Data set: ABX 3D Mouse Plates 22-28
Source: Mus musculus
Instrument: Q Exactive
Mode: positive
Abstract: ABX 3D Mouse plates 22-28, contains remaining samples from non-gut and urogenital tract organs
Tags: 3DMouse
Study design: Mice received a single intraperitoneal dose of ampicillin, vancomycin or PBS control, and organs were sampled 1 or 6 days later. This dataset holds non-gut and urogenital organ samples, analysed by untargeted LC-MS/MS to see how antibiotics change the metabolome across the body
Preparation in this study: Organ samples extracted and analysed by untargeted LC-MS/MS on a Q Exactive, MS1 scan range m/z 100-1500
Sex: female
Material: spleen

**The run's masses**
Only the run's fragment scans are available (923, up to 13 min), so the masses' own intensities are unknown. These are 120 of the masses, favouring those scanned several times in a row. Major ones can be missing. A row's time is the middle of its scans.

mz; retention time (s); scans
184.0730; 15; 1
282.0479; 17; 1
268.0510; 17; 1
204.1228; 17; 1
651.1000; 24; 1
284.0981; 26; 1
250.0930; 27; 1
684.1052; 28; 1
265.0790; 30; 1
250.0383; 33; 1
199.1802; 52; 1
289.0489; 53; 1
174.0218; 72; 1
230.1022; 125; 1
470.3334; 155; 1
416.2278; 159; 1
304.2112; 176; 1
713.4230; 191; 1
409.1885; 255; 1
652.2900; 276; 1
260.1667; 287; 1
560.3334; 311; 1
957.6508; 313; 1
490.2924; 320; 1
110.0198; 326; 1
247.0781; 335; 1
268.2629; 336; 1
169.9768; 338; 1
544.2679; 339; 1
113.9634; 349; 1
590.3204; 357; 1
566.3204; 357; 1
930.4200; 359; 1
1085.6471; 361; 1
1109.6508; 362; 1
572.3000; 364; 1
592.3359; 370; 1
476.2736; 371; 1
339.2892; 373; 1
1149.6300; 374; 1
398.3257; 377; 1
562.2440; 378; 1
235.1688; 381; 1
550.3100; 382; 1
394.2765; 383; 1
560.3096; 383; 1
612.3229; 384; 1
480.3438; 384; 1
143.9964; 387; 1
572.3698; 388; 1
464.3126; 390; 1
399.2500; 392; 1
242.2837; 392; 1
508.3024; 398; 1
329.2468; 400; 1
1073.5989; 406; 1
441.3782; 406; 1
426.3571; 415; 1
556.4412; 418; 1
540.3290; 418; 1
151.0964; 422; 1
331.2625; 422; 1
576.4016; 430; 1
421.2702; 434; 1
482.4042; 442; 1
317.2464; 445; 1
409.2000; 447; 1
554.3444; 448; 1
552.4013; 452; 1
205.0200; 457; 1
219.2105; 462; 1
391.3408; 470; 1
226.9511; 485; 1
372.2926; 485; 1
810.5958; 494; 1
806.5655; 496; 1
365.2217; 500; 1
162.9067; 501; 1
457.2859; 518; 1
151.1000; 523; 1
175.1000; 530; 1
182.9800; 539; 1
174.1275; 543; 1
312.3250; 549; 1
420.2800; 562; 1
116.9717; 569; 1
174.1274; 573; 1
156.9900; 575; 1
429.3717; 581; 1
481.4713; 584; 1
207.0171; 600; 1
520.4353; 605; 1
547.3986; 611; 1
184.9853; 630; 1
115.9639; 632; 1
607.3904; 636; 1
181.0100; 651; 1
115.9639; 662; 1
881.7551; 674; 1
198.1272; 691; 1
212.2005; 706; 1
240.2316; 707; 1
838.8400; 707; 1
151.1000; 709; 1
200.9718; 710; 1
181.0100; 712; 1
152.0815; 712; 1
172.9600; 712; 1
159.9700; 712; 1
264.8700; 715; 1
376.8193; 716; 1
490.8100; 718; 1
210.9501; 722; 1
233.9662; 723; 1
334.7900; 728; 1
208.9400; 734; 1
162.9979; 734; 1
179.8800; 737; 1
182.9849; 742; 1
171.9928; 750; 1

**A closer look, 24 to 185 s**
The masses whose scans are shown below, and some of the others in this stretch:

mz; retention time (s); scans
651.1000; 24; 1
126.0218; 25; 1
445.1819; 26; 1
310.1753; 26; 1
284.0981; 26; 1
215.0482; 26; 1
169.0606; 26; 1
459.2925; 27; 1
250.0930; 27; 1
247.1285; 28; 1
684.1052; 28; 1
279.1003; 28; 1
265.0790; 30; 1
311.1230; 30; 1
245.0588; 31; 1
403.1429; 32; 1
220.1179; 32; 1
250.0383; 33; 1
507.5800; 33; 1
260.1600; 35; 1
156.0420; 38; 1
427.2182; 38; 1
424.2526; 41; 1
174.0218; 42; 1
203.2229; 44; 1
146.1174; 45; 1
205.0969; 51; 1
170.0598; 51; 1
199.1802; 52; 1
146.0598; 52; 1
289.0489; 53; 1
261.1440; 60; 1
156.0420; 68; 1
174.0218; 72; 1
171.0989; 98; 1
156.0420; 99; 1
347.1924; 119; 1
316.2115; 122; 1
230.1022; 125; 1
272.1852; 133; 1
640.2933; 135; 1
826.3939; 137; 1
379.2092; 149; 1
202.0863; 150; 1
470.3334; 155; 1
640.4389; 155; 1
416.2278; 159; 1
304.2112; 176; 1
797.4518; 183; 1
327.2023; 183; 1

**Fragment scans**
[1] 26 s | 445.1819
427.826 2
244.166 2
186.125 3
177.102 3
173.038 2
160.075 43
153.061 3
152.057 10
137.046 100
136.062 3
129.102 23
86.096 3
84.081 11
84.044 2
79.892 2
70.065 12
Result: Ranked ion formulas (unconfirmed): C20H25N6O6+ 0.50. The first would be C20H24N6O6 as [M+H]+. Fragments with one fitting formula: 137.046 C5H5N4O+, 129.102 C6H13N2O+, 84.081 C5H10N+, 70.065 C4H8N+.

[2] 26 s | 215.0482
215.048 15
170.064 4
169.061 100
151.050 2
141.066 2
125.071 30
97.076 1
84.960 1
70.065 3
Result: Best ion formula, uncertain: C8H11N2O3S+. (p = 0.80)

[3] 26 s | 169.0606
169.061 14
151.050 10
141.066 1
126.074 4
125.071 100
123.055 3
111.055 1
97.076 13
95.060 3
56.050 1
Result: Ion formula C7H9N2O3+; adduct and structure open. (p = 1.00)

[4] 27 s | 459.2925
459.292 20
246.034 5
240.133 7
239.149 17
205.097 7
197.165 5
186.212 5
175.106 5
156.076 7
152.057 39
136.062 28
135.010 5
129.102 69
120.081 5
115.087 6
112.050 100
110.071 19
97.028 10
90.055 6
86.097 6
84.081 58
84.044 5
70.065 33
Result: Fragments with one fitting formula: 136.062 C5H6N5+, 129.102 C6H13N2O+, 112.050 C4H6N3O+, 84.081 C5H10N+, 70.065 C4H8N+. Possible markers: 136.062 (protonated adenine), 84.081 (lysine or pipecolate immonium), 70.065 (proline immonium).

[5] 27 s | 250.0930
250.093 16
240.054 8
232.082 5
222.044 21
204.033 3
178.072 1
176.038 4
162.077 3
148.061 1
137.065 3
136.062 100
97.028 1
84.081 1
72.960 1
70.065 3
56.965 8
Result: Ion formula C10H12N5O3+; adduct and structure open. (p = 1.00)

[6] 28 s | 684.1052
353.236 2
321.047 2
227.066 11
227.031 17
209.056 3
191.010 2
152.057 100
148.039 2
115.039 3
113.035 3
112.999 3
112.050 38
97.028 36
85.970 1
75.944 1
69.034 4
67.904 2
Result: Fragments with one fitting formula: 112.050 C4H6N3O+, 97.028 C5H5O2+.

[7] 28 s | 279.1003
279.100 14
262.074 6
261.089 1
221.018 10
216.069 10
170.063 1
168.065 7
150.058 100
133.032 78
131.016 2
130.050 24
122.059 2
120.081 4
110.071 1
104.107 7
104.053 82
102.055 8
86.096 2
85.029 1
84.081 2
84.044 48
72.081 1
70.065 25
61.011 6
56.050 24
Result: Putatively gamma-Glutamylmethionine (C10H18N2O5S, [M+H]+): O=C(CCC(N)C(=O)O)NC(CCSC)C(=O)O. Compound class: Organic acids and derivatives / Carboxylic acids and derivatives.

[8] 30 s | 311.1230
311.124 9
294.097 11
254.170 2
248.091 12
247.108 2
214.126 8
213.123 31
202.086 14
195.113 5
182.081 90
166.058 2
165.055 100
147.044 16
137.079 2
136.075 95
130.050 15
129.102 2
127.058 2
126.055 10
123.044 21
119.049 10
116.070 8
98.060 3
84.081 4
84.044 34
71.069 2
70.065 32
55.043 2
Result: Neutral formula C14H18N2O6 ([M+H]+); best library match Glutamyltyrosine, SMILES NC(CCC(=O)NC(Cc1ccc(O)cc1)C(=O)O)C(=O)O. (Organic acids and derivatives > Carboxylic acids and derivatives)

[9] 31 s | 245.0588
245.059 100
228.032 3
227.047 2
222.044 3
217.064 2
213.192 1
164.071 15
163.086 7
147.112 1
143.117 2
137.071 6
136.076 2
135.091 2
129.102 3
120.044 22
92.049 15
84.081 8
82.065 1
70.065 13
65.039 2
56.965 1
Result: Best ion formula, uncertain: C9H13N2O4S+. (p = 0.54).
Structure candidates for C9H12N2O4S [M+H]+, most likely first:
- O=C(Cc1cccnc1)NCCS(=O)(=O)O (in silico) 7%
- Cc1ncccc1C(=O)NCCS(=O)(=O)O (in silico) 3%
- not listed 90%

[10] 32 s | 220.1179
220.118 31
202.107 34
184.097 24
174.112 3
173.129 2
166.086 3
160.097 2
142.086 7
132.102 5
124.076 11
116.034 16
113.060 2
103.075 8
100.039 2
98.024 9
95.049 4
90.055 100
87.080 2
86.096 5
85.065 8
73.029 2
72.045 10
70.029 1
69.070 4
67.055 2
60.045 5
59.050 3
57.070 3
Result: pantothenic acid, C9H17NO5, [M+H]+, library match (level 2). SMILES CC(C)(CO)C(O)C(=O)NCCC(=O)O. Belongs to Organic oxygen compounds / Organooxygen compounds.

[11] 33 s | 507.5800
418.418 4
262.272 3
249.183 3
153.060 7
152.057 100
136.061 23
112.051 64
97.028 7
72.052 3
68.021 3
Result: Fragments with one fitting formula: 136.061 C5H6N5+, 112.051 C4H6N3O+, 97.028 C5H5O2+. Possible markers: 136.061 (protonated adenine).

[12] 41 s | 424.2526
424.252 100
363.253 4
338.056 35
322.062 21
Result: Ion formula C18H35N5NaO5+; adduct and structure open. Another ion of the same compound would help confirm this.

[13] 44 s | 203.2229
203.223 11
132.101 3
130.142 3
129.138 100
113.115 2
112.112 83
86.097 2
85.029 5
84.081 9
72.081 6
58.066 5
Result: [M+H]+, C10H26N4, NCCCNCCCCNCCCN, Spermine [level 2]. Compound class: Organic nitrogen compounds / Organonitrogen compounds.

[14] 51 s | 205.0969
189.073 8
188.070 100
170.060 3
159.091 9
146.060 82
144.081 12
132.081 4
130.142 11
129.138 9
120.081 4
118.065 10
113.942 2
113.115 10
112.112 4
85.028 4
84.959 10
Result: Tryptophan, C11H12N2O2, [M+H]+, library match (level 2). SMILES NC(Cc1c[nH]c2ccccc12)C(=O)O The isomer O=C(O)CNCc1c[nH]c2ccccc12 fits about as well. Compound class: Indoles and derivatives.

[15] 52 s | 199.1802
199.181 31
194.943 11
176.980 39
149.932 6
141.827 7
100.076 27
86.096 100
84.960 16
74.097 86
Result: Ion formula C11H23N2O+; adduct and structure open. (p = 0.98)

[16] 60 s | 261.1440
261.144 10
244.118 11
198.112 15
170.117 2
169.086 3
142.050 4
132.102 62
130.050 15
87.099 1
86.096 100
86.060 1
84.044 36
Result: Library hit: gamma-Glutamylleucine; C11H20N2O5; [M+H]+; CC(C)CC(NC(=O)CCC(N)C(=O)O)C(=O)O. No standard was run, so an isomer is possible. Class: Organic acids and derivatives / Carboxylic acids and derivatives.

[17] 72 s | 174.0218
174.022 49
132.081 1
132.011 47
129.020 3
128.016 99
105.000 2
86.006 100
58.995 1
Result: Likely formula C6H7NO3S ([M+H]+, ion C6H8NO3S+). (p = 0.78).
Structure candidates for C6H7NO3S [M+H]+, most likely first:
- CC(=O)C1=NC(C(=O)O)CS1 (in silico) 21%
- 7-oxo-4-thia-1-azabicyclo[3.2.0]heptane-2-carboxylic acid, O=C(O)C1CSC2CC(=O)N21 7%
- not listed 72%

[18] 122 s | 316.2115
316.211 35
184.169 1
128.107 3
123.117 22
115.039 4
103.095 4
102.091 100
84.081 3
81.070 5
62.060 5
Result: Likely formula C16H29NO5 ([M+H]+, ion C16H30NO5+). (p = 0.91). Likely class: Fatty Acyls.
Structure candidates for C16H29NO5 [M+H]+, most likely first:
- COC(=O)CCC(=O)OCCN1C(C)(C)CC(O)CC1(C)C 11%
- CC1(C)CC(OC(=O)CCCC(=O)O)CC(C)(C)N1CCO (in silico) 3%
- COC(=O)CCC(=O)OC1CC(C)(C)N(CCO)C(C)(C)C1 (in silico) 3%
- not listed 83%

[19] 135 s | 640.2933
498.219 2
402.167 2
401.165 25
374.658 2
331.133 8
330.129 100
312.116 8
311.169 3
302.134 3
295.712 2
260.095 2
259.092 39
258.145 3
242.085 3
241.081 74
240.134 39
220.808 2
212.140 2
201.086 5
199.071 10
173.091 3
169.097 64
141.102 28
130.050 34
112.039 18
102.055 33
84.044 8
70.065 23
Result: Fragments with one fitting formula: 169.097 C8H13N2O2+, 141.102 C7H13N2O+, 130.050 C5H8NO3+, 102.055 C4H8NO2+, 70.065 C4H8N+. Possible markers: 70.065 (proline immonium).

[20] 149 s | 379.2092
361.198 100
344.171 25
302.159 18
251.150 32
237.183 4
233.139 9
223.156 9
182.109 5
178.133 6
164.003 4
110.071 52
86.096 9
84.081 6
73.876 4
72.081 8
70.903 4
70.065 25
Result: Ranked ion formulas (unconfirmed): C17H27N6O4+ 0.26. Fragments with one fitting formula: 110.071 C5H8N3+, 86.096 C5H12N+, 84.081 C5H10N+, 72.081 C4H10N+, 70.065 C4H8N+. Possible markers: 110.071 (histidine immonium), 70.065 (proline immonium).

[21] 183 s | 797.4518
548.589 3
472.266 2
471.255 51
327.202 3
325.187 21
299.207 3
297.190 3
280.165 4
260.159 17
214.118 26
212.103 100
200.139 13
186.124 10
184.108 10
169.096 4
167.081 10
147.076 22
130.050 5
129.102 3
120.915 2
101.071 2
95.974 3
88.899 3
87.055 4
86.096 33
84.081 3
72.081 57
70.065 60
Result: Likely formula C35H60N10O11 ([M+H]+, ion C35H61N10O11+). (p = 0.77) Likely class: Polypeptides.

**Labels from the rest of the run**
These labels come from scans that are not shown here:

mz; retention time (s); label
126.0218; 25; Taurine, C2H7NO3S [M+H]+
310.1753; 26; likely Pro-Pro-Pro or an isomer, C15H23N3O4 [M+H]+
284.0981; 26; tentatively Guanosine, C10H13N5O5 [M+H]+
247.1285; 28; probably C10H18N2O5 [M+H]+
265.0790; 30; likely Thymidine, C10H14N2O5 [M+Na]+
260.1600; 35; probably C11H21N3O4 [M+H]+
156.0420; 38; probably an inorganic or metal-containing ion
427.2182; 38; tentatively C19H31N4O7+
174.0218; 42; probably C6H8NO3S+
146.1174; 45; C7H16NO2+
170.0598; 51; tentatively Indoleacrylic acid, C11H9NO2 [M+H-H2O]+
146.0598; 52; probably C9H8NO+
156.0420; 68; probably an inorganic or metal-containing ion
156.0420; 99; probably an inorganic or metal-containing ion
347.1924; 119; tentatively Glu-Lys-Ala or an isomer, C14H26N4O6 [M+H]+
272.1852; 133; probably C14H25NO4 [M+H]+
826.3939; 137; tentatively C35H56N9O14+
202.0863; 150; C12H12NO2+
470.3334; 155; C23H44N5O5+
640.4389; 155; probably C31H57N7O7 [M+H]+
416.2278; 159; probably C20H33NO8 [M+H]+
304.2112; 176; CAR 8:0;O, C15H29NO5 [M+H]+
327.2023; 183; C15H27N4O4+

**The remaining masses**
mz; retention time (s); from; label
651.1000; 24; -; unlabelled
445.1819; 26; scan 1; unlabelled
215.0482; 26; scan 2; tentatively C8H11N2O3S+
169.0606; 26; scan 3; C7H9N2O3+
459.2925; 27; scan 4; unlabelled
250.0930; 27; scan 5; C10H12N5O3+
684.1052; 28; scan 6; unlabelled
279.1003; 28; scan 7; putatively gamma-Glutamylmethionine, C10H18N2O5S [M+H]+
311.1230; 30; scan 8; putatively Glutamyltyrosine, C14H18N2O6 [M+H]+
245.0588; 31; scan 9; tentatively C9H13N2O4S+
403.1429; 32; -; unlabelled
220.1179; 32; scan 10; putatively pantothenic acid, C9H17NO5 [M+H]+
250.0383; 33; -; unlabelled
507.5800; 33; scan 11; unlabelled
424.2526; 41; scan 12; probably C18H35N5NaO5+
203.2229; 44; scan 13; putatively Spermine, C10H26N4 [M+H]+
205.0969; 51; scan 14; putatively Tryptophan or an isomer, C11H12N2O2 [M+H]+
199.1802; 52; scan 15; C11H23N2O+
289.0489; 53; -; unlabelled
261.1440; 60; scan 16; putatively gamma-Glutamylleucine or an isomer, C11H20N2O5 [M+H]+
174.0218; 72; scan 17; probably C6H7NO3S [M+H]+
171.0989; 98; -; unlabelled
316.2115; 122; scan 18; probably C16H29NO5 [M+H]+
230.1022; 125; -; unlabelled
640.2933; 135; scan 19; unlabelled
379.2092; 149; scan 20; unlabelled
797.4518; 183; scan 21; probably C35H60N10O11 [M+H]+